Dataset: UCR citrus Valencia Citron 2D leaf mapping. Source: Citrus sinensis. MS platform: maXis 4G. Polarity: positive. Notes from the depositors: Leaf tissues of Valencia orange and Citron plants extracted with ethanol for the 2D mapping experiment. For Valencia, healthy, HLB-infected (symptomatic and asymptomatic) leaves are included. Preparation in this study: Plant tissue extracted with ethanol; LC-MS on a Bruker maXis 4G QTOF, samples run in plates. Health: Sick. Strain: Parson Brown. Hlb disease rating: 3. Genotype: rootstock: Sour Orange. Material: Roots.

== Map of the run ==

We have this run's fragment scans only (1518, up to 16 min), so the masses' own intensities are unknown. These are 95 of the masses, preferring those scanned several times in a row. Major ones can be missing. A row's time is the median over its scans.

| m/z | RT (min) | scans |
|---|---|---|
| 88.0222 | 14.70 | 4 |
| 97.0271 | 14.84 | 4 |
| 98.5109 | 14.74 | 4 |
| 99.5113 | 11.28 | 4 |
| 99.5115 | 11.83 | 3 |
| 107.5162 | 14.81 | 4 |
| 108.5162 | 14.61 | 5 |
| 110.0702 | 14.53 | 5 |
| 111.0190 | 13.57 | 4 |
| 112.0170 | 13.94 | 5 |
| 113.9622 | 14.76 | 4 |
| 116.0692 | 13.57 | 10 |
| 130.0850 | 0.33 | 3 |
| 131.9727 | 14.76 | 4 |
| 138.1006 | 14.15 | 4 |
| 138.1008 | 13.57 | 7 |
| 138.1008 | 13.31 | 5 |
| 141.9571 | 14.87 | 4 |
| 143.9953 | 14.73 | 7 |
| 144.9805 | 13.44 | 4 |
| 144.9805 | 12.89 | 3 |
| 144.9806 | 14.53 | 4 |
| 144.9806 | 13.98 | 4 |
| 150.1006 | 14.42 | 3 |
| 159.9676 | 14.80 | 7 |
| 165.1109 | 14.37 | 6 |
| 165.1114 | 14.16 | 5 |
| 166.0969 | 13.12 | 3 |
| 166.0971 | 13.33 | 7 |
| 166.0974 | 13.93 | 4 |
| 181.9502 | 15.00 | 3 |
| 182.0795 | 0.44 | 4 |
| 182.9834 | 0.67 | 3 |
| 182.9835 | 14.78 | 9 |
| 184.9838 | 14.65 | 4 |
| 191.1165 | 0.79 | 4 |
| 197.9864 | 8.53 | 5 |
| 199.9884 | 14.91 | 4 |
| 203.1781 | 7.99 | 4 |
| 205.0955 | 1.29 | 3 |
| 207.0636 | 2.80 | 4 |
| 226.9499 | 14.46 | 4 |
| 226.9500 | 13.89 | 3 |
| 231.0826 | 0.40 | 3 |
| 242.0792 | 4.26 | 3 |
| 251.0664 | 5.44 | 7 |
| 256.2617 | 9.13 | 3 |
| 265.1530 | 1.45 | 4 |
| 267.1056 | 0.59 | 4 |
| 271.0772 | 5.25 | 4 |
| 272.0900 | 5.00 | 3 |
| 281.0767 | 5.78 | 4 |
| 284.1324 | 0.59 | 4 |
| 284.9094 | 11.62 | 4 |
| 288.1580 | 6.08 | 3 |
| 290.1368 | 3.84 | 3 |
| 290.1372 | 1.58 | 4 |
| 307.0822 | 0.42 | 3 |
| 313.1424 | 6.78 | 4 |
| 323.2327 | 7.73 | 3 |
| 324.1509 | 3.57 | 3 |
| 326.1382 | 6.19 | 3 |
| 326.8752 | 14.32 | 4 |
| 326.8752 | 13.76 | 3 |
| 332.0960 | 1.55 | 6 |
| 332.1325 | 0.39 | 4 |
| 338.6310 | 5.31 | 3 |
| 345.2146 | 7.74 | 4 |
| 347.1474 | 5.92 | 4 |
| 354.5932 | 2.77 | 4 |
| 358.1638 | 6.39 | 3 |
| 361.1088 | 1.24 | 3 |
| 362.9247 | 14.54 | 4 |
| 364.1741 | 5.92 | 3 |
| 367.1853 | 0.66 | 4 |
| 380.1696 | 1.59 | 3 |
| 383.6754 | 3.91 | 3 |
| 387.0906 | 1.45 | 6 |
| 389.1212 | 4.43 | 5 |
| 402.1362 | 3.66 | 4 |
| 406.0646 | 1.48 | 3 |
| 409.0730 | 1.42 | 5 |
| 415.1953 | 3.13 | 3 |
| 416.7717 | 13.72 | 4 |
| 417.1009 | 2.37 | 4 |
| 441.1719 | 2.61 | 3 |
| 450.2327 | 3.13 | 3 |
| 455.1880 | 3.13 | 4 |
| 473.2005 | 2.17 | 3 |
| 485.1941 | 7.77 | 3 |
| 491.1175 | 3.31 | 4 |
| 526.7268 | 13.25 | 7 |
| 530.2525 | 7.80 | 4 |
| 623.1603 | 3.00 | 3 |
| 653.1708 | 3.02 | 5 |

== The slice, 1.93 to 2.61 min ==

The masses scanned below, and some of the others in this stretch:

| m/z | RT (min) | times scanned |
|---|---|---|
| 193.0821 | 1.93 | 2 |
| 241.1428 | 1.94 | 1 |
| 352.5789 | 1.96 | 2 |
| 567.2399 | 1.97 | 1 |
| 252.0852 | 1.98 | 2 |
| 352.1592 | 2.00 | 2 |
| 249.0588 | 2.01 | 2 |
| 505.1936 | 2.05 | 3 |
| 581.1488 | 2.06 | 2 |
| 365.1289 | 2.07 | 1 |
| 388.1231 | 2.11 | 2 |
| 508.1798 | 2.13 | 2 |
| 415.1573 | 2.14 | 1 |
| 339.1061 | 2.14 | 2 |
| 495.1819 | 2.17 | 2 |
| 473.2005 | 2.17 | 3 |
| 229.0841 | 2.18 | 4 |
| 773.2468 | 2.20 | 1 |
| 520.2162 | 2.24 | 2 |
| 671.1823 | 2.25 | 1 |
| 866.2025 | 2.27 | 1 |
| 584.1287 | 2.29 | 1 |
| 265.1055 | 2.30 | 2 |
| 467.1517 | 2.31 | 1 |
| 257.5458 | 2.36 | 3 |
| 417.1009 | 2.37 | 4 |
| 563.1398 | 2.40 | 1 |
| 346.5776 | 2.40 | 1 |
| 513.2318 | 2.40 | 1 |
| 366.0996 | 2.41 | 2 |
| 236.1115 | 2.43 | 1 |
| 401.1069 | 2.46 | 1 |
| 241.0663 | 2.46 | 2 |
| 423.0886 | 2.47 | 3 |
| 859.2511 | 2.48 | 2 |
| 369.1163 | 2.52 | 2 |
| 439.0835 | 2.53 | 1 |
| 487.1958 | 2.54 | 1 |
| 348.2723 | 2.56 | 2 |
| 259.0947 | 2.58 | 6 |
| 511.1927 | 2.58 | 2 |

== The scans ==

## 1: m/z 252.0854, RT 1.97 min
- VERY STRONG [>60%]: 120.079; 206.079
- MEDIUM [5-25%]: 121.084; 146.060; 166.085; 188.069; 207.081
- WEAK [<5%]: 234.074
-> Likely n-carboxyacetyl-d-phenylalanine, O=C(O)CC(=O)NC(Cc1ccccc1)C(=O)O (C12H13NO5, [M+H]+). Class: Carboxylic acids and derivatives.
Chance of each structure for C12H13NO5 [M+H]+:
- 0.73 n-carboxyacetyl-d-phenylalanine, O=C(O)CC(=O)NC(Cc1ccccc1)C(=O)O
- 0.27 something else
Peak formulas, by exact mass:
- 120.079: C8H10N+ phenylalanine immonium
- 146.060: C9H8NO+
- 166.085: C9H12NO2+ (*NC(Cc1ccccc1)C(=O)O)
- 188.069: C11H10NO2+
- 206.079: C11H12NO3+
- 234.074: C12H12NO4+

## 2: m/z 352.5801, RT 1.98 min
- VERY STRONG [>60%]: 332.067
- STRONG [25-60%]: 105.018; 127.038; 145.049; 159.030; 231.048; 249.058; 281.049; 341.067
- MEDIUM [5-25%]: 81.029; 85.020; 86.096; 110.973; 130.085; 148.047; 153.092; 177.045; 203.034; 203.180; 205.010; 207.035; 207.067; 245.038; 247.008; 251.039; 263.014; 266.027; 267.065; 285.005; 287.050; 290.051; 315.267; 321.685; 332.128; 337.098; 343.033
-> Low-mass fragments fit 105.018 C3H5O4+, 86.096 C5H12N+. No confident formula. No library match.

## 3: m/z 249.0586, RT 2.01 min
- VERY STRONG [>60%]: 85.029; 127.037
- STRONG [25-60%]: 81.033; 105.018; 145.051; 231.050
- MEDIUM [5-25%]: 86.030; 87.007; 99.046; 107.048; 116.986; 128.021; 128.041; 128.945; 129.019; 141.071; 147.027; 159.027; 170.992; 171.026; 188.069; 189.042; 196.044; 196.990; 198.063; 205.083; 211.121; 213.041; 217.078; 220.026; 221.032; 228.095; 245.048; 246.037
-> [M+H-H2O]+ of C9H14O9; a weak lead is O=C(O)CC(=O)OCC1OC(O)C(O)C(O)C1O or something close to it. A better scan would help confirm this.
Peak formulas, by exact mass:
- 81.033: C5H5O+
- 85.029: C4H5O2+
- 87.007: C3H3O3+
- 99.046: C5H7O2+
- 105.018: C3H5O4+
- 107.048: C7H7O+
- 127.037: C6H7O3+
- 129.019: C5H5O4+
- 147.027: C5H7O5+
- 213.041: C9H9O6+
- 231.050: C9H11O7+

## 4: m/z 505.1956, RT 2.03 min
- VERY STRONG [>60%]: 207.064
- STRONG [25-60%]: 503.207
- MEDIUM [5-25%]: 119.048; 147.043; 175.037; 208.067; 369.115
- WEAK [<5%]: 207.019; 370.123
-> [M+H]+ of C22H32O13; a weak lead is COc1cc(C=CC(=O)OCC2OC(OCC(O)C(C)(O)CO)C(O)C(O)C2O)cc(OC)c1O or something close to it.
Chance of each structure for C22H32O13 [M+H]+:
- 0.25 COc1cc(C=CC(=O)OCC2OC(OCC(O)C(C)(O)CO)C(O)C(O)C2O)cc(OC)c1O
- 0.10 COc1cc(C=CC(=O)OCC2OC(OCC(C)(O)C(O)CO)C(O)C(O)C2O)cc(OC)c1O
- 0.65 something else
Peak formulas, by exact mass:
- 119.048: C8H7O+
- 147.043: C9H7O2+
- 175.037: C10H7O3+
- 207.064: C11H11O4+
- 369.115: C17H21O9+

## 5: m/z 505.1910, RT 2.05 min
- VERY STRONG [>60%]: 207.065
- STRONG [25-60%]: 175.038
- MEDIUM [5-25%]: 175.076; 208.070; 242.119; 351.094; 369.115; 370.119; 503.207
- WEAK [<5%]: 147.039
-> Likely formula C22H32O13 ([M+H]+, ion C22H33O13+). Class: Fatty Acyls.
Chance of each structure for C22H32O13 [M+H]+:
- 0.25 COc1cc(C=CC(=O)OCC2OC(OCC(O)C(C)(O)CO)C(O)C(O)C2O)cc(OC)c1O
- 0.10 COc1cc(C=CC(=O)OCC2OC(OCC(C)(O)C(O)CO)C(O)C(O)C2O)cc(OC)c1O
- 0.65 something else
Peak formulas, by exact mass:
- 175.038: C10H7O3+
- 175.076: C11H11O2+
- 207.065: C11H11O4+
- 351.094: C13H19O11+
- 369.115: C17H21O9+

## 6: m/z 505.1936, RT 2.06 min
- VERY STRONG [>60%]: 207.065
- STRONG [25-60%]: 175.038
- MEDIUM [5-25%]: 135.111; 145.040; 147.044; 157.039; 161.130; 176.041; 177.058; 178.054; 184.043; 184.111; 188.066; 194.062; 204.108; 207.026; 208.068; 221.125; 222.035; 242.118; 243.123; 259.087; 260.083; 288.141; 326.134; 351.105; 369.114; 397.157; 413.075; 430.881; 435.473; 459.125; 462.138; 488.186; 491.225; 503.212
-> Tentative composition C22H33O13+. A better scan would help confirm this.
Chance of each structure for C22H32O13 [M+H]+:
- 0.13 COc1cc(C=CC(=O)OCC2OC(OCC(C)(O)C(O)CO)C(O)C(O)C2O)cc(OC)c1O
- 0.09 COc1cc(C=CC(=O)OCC2OC(OCC(O)C(C)(O)CO)C(O)C(O)C2O)cc(OC)c1O
- 0.78 something else
Peak formulas, by exact mass:
- 147.044: C9H7O2+
- 175.038: C10H7O3+
- 207.026: C10H7O5+
- 207.065: C11H11O4+
- 243.123: C12H19O5+
- 369.114: C17H21O9+

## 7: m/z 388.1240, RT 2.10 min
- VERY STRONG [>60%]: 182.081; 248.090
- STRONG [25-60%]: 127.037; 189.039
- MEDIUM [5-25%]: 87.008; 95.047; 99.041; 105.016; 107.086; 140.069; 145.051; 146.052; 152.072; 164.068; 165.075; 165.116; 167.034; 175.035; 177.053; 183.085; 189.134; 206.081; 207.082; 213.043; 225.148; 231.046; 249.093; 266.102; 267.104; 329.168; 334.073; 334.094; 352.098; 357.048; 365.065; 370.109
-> Likely formula C16H21NO10 ([M+H]+, ion C16H22NO10+).
Peak formulas, by exact mass:
- 87.008: C3H3O3+
- 95.047: C6H7O+
- 105.016: C3H5O4+
- 107.086: C8H11+
- 127.037: C6H7O3+
- 140.069: C7H10NO2+
- 145.051: C6H9O4+
- 152.072: C8H10NO2+
- 165.075: C6H13O5+
- 167.034: C8H7O4+
- 177.053: C10H9O3+
- 182.081: C9H12NO3+
- 189.039: C7H9O6+
- 206.081: C11H12NO3+
- 225.148: C13H21O3+
- 248.090: C13H14NO4+
- 266.102: C13H16NO5+
- 267.104: C10H19O8+
- 334.073: C12H16NO10+
- 334.094: C16H16NO7+
- 370.109: C16H20NO9+

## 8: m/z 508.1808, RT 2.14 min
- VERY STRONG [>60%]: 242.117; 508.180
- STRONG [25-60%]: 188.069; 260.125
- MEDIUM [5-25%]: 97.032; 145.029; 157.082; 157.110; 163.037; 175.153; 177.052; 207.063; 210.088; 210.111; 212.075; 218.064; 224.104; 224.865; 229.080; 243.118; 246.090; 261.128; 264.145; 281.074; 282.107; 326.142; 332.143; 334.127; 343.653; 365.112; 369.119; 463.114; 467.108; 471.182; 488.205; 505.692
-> Likely formula C24H29NO11 ([M+H]+, ion C24H30NO11+). A better scan would help confirm this.
Peak formulas, by exact mass:
- 145.029: C9H5O2+
- 163.037: C9H7O3+
- 188.069: C11H10NO2+
- 207.063: C11H11O4+
- 210.111: C11H16NO3+
- 212.075: C6H14NO7+
- 218.064: C8H12NO6+
- 242.117: C15H16NO2+
- 246.090: C17H12NO+
- 264.145: C11H22NO6+
- 334.127: C17H20NO6+
- 369.119: C17H21O9+
- 508.180: precursor

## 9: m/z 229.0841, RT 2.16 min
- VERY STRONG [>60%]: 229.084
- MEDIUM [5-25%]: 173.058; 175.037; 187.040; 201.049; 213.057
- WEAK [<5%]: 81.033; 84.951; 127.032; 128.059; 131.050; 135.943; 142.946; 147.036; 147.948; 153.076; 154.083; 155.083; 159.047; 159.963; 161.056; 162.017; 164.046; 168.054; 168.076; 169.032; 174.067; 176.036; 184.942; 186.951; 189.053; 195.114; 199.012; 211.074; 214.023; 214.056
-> Tentative composition C14H13O3+. Class: Coumarins and derivatives. Possibly formed in the source.
Peak formulas, by exact mass:
- 81.033: C5H5O+
- 131.050: C9H7O+
- 173.058: C11H9O2+
- 175.037: C10H7O3+
- 187.040: C11H7O3+
- 189.053: C11H9O3+
- 211.074: C14H11O2+
- 213.057: C13H9O3+
- 229.084: precursor

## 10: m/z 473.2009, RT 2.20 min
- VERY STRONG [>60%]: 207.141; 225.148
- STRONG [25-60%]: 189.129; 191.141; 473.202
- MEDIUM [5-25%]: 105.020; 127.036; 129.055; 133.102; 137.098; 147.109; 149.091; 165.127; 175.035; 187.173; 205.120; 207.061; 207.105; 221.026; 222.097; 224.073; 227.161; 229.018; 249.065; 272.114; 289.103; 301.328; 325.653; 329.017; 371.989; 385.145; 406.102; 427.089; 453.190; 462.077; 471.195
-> Tentative composition C22H33O11+. A better scan would help confirm this. Much of the strong signal is not assigned to this ion.

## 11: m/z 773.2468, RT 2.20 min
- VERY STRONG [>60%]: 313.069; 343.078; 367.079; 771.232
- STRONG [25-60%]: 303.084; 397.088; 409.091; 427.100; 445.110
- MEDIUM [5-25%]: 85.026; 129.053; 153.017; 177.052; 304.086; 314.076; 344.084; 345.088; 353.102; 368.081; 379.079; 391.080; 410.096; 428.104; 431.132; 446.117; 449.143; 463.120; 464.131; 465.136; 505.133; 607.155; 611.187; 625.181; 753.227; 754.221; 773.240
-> Likely alpha-Glucosyl Hesperidin, COc1ccc(C2CC(=O)c3c(O)cc(OC4OC(COC5OC(C)C(O)C(O)C5O)C(OC5OC(CO)C(O)C(O)C5O)C(O)C4O)cc3O2)cc1O or a close isomer (C34H44O20, [M+H]+). Class: Flavonoids.
Peak formulas, by exact mass:
- 129.053: C6H9O3+
- 153.017: C7H5O4+
- 303.084: C16H15O6+
- 313.069: C17H13O6+
- 353.102: C20H17O6+
- 409.091: C22H17O8+
- 427.100: C22H19O9+
- 431.132: C22H23O9+
- 445.110: C22H21O10+
- 449.143: C22H25O10+
- 463.120: C22H23O11+
- 465.136: C22H25O11+
- 505.133: C24H25O12+
- 607.155: C24H31O18+
- 611.187: C24H35O18+
- 625.181: C28H33O16+

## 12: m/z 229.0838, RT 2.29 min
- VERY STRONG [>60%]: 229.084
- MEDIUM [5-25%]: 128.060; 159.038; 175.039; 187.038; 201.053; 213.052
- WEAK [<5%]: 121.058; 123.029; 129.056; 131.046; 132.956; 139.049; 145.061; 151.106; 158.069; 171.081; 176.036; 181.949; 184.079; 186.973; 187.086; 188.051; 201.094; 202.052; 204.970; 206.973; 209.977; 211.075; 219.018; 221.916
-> Tentative composition C14H13O3+.

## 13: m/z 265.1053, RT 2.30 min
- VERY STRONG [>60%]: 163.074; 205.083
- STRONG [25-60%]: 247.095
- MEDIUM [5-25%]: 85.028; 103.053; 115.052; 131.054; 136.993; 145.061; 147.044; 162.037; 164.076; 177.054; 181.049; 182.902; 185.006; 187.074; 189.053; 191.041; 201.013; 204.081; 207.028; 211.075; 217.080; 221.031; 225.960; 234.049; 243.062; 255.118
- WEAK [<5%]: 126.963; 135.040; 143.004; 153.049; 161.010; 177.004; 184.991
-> Tentative composition C14H17O5+.
Peak formulas, by exact mass:
- 85.028: C4H5O2+
- 103.053: C8H7+
- 115.052: C9H7+
- 147.044: C9H7O2+
- 163.074: C10H11O2+
- 177.054: C10H9O3+
- 181.049: C9H9O4+
- 187.074: C12H11O2+
- 189.053: C11H9O3+
- 205.083: C12H13O3+
- 207.028: C10H7O5+
- 211.075: C14H11O2+
- 247.095: C14H15O4+

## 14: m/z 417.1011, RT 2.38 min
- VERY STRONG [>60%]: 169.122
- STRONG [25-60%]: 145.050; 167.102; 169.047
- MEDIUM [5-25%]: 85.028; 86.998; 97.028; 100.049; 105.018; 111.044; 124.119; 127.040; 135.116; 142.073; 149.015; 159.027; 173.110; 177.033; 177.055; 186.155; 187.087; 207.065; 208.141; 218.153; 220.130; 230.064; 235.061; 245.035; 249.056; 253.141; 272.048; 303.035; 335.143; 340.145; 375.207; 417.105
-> Tentative composition C17H21O12+. A better scan would help confirm this.
Peak formulas, by exact mass:
- 85.028: C4H5O2+
- 97.028: C5H5O2+
- 105.018: C3H5O4+
- 111.044: C6H7O2+
- 127.040: C6H7O3+
- 135.116: C10H15+
- 145.050: C6H9O4+
- 169.122: C10H17O2+
- 177.055: C10H9O3+
- 207.065: C11H11O4+
- 235.061: C12H11O5+
- 249.056: C16H9O3+
- 303.035: C11H11O10+
- 417.105: precursor

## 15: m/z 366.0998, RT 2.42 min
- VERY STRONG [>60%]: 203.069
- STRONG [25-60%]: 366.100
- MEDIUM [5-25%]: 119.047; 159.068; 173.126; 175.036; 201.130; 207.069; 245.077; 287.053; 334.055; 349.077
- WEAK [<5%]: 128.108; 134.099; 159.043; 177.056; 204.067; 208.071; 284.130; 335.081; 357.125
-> Composition C17H20NO6S+; not identified further. Class: Coumarins and derivatives. A better scan would help confirm this.
Peak formulas, by exact mass:
- 119.047: C8H7O+
- 128.108: C7H14NO+
- 159.043: C10H7O2+
- 203.069: C12H11O3+
- 207.069: C8H15O4S+
- 284.130: C17H18NO3+
- 287.053: C15H11O6+
- 349.077: C17H17O6S+
- 366.100: precursor

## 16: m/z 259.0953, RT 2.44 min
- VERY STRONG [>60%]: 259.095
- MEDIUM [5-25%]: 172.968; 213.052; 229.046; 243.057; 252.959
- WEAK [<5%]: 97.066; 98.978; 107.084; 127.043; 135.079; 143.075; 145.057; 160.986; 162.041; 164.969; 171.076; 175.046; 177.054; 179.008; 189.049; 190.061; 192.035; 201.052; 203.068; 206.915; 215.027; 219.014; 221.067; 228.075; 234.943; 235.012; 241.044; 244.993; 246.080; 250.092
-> Composition C15H15O4+; not identified further. A better scan would help confirm this.

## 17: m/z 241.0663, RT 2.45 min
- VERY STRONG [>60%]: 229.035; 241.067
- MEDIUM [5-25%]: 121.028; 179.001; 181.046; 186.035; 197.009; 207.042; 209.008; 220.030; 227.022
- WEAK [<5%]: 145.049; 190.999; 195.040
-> Composition C9H14NaO6+; not identified further. A better scan would help confirm this. Much of the strong signal is not assigned to this ion.

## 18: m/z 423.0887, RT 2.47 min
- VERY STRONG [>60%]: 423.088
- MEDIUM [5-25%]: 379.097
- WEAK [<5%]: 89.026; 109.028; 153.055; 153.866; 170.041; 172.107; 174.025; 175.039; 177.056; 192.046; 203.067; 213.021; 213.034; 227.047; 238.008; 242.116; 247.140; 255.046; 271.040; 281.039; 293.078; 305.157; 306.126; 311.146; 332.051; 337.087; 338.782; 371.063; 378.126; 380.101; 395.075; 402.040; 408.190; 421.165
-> Likely formula C17H20O11 ([M+Na]+, ion C17H20NaO11+).
Peak formulas, by exact mass:
- 153.055: C8H9O3+
- 175.039: C10H7O3+
- 177.056: C10H9O3+
- 203.067: C10H12NaO3+
- 255.046: C9H12NaO7+
- 271.040: C9H12NaO8+
- 337.087: C14H18NaO8+
- 371.063: C15H15O11+
- 379.097: C16H20NaO9+
- 423.088: precursor

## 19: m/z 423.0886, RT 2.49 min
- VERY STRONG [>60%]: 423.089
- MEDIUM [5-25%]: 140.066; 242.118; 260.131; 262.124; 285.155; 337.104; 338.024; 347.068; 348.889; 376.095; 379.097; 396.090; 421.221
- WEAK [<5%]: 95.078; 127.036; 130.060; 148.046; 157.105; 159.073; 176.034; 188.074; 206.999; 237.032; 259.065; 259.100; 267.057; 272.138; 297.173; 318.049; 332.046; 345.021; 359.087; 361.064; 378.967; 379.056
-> Tentative composition C17H20NaO11+. A better scan would help confirm this.

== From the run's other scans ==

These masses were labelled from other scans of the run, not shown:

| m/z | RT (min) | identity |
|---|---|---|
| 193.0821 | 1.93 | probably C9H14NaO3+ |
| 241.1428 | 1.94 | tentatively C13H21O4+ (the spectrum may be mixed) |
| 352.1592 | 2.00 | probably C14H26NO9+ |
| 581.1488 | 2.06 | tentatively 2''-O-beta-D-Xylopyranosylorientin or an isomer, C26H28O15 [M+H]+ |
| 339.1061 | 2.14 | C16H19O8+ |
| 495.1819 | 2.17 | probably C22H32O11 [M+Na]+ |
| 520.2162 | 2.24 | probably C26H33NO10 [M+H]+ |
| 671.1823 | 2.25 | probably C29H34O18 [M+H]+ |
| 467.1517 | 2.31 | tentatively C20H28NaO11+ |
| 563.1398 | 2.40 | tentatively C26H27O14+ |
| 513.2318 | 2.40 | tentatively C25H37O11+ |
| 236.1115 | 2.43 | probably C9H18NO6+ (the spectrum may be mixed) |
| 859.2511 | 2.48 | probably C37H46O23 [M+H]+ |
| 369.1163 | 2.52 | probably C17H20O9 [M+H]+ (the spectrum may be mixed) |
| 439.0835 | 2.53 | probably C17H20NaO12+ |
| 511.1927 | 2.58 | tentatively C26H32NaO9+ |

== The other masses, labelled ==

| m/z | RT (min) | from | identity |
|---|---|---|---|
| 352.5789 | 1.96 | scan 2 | unknown |
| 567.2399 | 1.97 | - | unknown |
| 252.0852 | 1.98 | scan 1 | likely n-carboxyacetyl-d-phenylalanine, C12H13NO5 [M+H]+ |
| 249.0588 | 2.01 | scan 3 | tentatively O=C(O)CC(=O)OCC1OC(O)C(O)C(O)C1O or an isomer, C9H14O9 [M+H-H2O]+ |
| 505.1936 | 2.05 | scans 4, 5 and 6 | tentatively COc1cc(C=CC(=O)OCC2OC(OCC(O)C(C)(O)CO)C(O)C(O)C2O)cc(OC)c1O or an isomer, C22H32O13 [M+H]+ |
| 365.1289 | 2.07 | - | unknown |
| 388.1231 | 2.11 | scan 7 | probably C16H21NO10 [M+H]+ |
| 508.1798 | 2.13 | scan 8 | probably C24H29NO11 [M+H]+ |
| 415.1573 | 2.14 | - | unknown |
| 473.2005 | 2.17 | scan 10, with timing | probably [M+H]+ of the molecule that gives 495.1819 (C22H32O11) |
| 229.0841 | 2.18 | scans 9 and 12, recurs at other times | tentatively C14H13O3+ (perhaps background, or a peak's tail) |
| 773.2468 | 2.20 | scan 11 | likely alpha-Glucosyl Hesperidin or an isomer, C34H44O20 [M+H]+ |
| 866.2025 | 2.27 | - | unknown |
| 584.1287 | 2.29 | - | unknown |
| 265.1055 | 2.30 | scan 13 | tentatively C14H17O5+ |
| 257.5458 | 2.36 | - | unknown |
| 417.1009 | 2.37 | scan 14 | tentatively C17H21O12+ |
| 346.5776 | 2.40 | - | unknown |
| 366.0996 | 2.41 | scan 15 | probably C17H20NO6S+ |
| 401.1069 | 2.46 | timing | probably [M+H]+ of the molecule that gives 423.0886 (C17H20O11) |
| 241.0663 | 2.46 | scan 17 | probably C9H14NaO6+ (the spectrum may be mixed) |
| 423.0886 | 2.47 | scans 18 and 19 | probably C17H20O11 [M+Na]+ |
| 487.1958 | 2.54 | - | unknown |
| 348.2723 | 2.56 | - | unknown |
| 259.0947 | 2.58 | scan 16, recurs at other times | probably C15H15O4+ (perhaps background, or a peak's tail) |

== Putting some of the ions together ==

- At 2.17 min, 2 masses probably come from one molecule, C22H32O11: 495.1819 [M+Na]+ and 473.2005 [M+H]+.
- At 2.47 min, 2 masses probably come from one molecule, C17H20O11: 423.0886 [M+Na]+ and 401.1069 [M+H]+.